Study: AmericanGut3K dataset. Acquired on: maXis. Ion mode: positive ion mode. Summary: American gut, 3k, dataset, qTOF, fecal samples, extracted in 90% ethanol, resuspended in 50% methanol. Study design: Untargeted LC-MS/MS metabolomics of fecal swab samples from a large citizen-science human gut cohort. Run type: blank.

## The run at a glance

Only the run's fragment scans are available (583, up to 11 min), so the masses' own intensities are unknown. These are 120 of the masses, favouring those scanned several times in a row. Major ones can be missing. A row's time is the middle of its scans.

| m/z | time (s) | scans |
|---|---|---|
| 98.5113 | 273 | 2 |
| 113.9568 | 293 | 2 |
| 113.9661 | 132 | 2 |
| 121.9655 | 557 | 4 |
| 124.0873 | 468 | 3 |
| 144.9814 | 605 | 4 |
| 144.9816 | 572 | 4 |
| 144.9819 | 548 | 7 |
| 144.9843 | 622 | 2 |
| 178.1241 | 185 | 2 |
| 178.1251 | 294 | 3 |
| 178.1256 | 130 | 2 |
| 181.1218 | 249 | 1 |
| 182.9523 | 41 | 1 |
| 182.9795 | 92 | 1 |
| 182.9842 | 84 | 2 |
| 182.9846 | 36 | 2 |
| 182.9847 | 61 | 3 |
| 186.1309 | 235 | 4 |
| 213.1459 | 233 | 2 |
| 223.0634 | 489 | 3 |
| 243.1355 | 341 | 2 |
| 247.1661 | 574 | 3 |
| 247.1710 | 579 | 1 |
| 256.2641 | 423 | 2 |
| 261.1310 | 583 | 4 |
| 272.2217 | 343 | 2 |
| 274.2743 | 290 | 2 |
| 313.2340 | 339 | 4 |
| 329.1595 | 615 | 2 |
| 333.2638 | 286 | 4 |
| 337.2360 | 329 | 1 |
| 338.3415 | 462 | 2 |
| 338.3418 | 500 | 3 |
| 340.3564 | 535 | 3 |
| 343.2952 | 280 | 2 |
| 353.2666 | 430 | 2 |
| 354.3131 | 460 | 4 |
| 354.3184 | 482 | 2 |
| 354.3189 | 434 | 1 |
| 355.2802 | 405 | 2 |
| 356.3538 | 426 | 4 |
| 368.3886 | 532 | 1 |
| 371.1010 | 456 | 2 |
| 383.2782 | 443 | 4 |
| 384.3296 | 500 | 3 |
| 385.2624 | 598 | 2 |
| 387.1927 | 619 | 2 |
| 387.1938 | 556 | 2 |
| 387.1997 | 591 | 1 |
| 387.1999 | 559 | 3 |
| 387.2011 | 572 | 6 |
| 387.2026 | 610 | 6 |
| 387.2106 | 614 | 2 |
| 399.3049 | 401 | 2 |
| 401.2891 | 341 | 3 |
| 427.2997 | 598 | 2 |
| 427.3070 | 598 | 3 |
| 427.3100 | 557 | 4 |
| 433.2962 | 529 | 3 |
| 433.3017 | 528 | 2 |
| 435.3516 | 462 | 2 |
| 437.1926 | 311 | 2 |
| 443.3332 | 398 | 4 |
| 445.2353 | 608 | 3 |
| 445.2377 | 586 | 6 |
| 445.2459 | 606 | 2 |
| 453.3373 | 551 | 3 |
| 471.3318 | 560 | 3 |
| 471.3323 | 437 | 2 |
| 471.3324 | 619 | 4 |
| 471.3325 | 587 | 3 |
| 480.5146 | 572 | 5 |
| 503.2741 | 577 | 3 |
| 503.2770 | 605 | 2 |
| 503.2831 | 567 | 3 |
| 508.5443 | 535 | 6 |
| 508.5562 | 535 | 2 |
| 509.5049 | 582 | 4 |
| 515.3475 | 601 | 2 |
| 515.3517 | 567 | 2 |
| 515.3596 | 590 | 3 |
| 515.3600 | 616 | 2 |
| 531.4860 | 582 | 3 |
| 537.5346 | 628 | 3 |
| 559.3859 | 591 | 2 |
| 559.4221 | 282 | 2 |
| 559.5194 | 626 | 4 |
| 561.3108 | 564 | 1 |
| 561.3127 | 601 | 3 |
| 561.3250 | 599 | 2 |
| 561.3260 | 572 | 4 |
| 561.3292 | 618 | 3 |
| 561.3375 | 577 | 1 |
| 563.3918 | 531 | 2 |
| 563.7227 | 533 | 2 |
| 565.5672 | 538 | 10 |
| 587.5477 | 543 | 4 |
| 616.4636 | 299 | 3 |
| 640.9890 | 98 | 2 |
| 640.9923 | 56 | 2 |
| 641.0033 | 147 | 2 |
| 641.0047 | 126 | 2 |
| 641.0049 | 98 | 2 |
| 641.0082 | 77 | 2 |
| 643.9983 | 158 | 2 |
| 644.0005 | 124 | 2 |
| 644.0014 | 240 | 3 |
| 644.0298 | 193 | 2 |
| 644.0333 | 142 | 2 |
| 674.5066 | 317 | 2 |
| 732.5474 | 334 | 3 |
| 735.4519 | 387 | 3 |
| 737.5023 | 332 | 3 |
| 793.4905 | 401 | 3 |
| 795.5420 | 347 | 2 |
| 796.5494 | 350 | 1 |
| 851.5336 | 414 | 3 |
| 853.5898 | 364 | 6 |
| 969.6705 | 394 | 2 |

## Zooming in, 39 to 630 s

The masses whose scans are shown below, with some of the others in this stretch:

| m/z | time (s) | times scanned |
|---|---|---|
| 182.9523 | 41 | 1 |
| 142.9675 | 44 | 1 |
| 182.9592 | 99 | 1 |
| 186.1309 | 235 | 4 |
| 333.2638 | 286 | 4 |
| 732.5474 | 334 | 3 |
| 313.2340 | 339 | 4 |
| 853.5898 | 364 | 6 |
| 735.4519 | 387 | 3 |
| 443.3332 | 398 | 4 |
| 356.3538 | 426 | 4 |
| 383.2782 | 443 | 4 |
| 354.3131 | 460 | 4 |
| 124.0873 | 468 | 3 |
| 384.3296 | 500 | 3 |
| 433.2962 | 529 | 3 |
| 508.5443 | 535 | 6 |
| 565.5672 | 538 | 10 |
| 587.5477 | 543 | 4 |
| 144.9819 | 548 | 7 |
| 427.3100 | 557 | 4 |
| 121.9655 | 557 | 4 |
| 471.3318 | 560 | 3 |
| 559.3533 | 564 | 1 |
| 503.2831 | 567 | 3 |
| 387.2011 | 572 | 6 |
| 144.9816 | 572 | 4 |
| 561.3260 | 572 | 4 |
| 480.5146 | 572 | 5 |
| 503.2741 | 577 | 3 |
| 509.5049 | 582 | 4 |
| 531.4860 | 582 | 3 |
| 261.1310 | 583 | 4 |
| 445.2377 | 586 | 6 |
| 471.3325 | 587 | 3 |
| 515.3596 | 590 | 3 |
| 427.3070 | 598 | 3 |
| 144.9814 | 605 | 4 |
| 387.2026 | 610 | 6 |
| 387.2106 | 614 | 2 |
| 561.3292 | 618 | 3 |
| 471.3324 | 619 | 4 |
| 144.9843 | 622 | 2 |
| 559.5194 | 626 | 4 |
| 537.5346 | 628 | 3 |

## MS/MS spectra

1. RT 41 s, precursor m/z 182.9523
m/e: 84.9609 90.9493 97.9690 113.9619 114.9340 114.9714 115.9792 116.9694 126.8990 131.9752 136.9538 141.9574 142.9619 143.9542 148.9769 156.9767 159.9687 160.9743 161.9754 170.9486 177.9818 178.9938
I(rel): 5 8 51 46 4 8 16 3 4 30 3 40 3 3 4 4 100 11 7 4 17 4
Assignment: Reads as inorganic or metal-containing ion.

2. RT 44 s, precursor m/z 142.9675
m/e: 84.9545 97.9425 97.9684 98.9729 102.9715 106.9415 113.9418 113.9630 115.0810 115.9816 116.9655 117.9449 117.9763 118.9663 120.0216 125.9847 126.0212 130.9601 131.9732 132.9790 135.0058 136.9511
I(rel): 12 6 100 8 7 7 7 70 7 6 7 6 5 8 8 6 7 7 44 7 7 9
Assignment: Reads as inorganic or metal-containing ion.

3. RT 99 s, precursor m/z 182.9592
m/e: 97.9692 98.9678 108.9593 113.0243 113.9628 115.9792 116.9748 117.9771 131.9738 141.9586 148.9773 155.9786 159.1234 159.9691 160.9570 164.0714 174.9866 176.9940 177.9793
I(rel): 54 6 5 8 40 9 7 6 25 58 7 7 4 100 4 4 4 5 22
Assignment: Reads as inorganic or metal-containing ion.

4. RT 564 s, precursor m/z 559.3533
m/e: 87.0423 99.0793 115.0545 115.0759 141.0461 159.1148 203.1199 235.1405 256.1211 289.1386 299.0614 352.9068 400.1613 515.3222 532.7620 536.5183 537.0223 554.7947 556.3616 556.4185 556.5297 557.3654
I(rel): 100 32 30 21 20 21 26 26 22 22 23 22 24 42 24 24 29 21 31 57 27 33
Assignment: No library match. No confident formula.

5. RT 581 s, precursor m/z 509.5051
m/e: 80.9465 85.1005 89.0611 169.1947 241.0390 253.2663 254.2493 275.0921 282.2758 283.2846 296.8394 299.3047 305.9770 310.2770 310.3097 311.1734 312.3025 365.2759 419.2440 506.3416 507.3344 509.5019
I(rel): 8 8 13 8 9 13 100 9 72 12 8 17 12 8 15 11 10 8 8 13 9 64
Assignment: Ion formula probably C32H65N2O2+. A better scan would help confirm this.

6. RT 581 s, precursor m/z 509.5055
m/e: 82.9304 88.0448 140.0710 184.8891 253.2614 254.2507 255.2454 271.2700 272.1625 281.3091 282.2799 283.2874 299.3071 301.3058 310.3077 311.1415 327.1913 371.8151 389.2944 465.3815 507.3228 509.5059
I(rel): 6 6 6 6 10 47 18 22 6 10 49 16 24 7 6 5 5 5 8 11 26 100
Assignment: Ion formula probably C32H65N2O2+. A better scan would help confirm this.

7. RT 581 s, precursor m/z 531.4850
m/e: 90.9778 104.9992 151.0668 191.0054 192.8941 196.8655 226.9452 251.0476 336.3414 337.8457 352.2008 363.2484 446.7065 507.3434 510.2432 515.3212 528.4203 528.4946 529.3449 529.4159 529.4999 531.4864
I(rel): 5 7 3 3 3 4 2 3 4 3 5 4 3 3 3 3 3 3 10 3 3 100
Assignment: Ion formula C32H64N2NaO2+; adduct and structure open. This ion alone may not settle the call.

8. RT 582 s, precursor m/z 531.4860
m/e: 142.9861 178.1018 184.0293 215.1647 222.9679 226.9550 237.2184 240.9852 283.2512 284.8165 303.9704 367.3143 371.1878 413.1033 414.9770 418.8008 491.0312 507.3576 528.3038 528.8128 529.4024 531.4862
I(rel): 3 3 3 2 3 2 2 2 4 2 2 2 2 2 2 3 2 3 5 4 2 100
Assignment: Ion formula probably C32H64N2NaO2+. This ion alone may not settle the call.

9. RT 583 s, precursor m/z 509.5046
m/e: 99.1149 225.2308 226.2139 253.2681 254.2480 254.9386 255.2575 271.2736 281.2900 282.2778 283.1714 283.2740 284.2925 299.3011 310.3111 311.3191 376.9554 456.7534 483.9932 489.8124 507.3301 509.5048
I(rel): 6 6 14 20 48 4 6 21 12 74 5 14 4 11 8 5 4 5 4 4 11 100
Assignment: Ion formula probably C32H65N2O2+.
Peak assignments: m/z 225.2308 C14H29N2+ | m/z 254.2480 C16H32NO+ | m/z 271.2736 C16H35N2O+ | m/z 282.2778 C18H36NO+ | m/z 283.2740 C17H35N2O+ | m/z 284.2925 C18H38NO+ | m/z 310.3111 C20H40NO+ | m/z 509.5048 C32H65N2O2+ precursor
Candidates for C32H64N2O2 [M+H]+, with the chance of each: 0.14 N-[2-(tetradecanoylamino)ethyl]hexadecanamide, CCCCCCCCCCCCCCCC(=O)NCCNC(=O)CCCCCCCCCCCCC | 0.86 something else

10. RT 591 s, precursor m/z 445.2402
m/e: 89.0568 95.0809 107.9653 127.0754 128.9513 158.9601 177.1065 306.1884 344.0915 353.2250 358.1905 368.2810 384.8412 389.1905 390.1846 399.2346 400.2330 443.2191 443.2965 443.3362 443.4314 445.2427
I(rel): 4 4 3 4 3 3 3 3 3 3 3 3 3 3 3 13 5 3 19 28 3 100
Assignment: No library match. No confident formula. Mass differences fit CH2O2 to 399.2346.

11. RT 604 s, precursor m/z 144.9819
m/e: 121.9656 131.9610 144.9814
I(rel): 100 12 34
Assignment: Reads as inorganic or metal-containing ion.

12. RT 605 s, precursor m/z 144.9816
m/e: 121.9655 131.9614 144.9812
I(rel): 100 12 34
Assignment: Reads as inorganic or metal-containing ion.

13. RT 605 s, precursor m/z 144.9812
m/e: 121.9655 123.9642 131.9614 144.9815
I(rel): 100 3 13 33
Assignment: Reads as inorganic or metal-containing ion.

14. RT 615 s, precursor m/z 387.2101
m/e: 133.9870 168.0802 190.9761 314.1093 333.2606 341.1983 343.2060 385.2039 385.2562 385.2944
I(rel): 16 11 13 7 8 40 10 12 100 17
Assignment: Ion formula probably C22H31N2O2S+. A better scan would help confirm this.

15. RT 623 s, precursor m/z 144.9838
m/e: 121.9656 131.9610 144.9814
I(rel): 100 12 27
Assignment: Ion formula probably C5H2N2NaS+. A better scan would help confirm this. Much of the strong signal is not assigned to this ion.

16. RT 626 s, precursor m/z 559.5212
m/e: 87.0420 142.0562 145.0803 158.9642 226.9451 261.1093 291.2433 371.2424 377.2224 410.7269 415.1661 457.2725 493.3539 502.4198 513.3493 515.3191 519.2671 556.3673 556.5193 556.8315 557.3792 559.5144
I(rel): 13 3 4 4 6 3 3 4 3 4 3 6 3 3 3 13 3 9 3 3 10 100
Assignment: Ion formula probably C34H68N2NaO2+. This ion alone may not settle the call.

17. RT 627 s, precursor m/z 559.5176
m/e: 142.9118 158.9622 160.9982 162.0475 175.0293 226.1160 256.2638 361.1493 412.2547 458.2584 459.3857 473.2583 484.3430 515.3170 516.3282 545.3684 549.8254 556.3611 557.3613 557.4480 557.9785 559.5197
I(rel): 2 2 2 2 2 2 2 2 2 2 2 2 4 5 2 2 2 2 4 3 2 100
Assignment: Ion formula probably C34H68N2NaO2+. This ion alone may not settle the call.

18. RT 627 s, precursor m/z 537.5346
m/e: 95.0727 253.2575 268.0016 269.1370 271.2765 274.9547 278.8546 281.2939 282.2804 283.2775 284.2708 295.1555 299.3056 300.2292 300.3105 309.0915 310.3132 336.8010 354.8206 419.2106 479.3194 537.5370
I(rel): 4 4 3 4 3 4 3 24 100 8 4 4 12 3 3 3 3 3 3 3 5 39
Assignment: Tentatively N-[2-(hexadecanoylamino)ethyl]hexadecanamide, CCCCCCCCCCCCCCCC(=O)NCCNC(=O)CCCCCCCCCCCCCCC or a related isomer (C34H68N2O2, [M+H]+). Likely class: Fatty Acyls.
Peak assignments: m/z 281.2939 C18H37N2+ | m/z 282.2804 C18H36NO+ | m/z 299.3056 C18H39N2O+ | m/z 537.5370 C34H69N2O2+ precursor

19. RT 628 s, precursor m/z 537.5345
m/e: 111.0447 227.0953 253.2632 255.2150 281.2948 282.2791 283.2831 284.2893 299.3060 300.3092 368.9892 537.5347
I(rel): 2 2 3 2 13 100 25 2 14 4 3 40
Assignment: Likely formula C34H68N2O2 ([M+H]+, ion C34H69N2O2+). A better scan would help confirm this.
Peak assignments: m/z 281.2948 C18H37N2+ | m/z 282.2791 C18H36NO+ | m/z 299.3060 C18H39N2O+ | m/z 537.5347 C34H69N2O2+ precursor
Candidates for C34H68N2O2 [M+H]+, with the chance of each: 0.45 N-[2-(hexadecanoylamino)ethyl]hexadecanamide, CCCCCCCCCCCCCCCC(=O)NCCNC(=O)CCCCCCCCCCCCCCC | 0.55 something else

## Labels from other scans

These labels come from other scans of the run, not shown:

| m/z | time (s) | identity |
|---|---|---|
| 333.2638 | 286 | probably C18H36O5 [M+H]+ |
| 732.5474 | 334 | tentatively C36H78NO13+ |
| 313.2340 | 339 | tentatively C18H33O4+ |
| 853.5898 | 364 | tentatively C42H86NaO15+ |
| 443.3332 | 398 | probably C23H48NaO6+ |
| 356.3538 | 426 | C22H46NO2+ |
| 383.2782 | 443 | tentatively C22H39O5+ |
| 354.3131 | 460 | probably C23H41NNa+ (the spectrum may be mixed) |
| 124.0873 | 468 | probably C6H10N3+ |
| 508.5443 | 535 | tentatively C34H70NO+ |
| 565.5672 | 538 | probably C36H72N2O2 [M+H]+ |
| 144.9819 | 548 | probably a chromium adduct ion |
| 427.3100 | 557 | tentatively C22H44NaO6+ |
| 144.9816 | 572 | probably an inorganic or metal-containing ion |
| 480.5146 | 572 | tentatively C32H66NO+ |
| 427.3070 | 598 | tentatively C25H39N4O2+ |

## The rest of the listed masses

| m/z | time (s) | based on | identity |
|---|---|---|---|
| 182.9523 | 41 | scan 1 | probably an inorganic or metal-containing ion |
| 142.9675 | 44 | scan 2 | probably an inorganic or metal-containing ion |
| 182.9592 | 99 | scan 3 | probably an inorganic or metal-containing ion |
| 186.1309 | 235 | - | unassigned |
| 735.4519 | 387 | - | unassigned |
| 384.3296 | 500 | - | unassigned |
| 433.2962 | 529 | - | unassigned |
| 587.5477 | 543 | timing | probably [M+Na]+ of the molecule that gives 565.5672 (C36H72N2O2) |
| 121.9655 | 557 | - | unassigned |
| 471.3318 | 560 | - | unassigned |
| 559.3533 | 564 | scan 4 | unassigned |
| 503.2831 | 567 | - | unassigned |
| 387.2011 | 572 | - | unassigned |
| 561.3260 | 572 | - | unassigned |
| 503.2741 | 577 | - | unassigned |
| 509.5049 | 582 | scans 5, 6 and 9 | tentatively C32H65N2O2+ |
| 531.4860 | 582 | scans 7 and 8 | probably C32H64N2NaO2+ |
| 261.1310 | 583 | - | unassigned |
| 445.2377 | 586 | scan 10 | unassigned |
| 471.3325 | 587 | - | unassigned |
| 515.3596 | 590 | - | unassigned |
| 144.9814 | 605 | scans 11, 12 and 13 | probably an inorganic or metal-containing ion |
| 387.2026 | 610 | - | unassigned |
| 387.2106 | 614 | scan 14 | tentatively C22H31N2O2S+ |
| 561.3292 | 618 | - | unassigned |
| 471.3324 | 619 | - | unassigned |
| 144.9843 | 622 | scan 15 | tentatively C5H2N2NaS+ (the spectrum may be mixed) |
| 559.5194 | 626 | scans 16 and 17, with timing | probably [M+Na]+ of the molecule that gives 537.5346 (tentatively N-[2-(hexadecanoylamino)ethyl]hexadecanamide or an isomer), usually a lab contaminant |
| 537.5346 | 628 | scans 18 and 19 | tentatively N-[2-(hexadecanoylamino)ethyl]hexadecanamide or an isomer, C34H68N2O2 [M+H]+, usually a lab contaminant |

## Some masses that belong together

- At 538 s, 2 masses probably come from one molecule, C36H72N2O2: 565.5672 [M+H]+ and 587.5477 [M+Na]+.
- At 628 s, 2 masses probably come from one molecule, tentatively N-[2-(hexadecanoylamino)ethyl]hexadecanamide or an isomer (C34H68N2O2), usually a lab contaminant: 537.5346 [M+H]+ and 559.5194 [M+Na]+.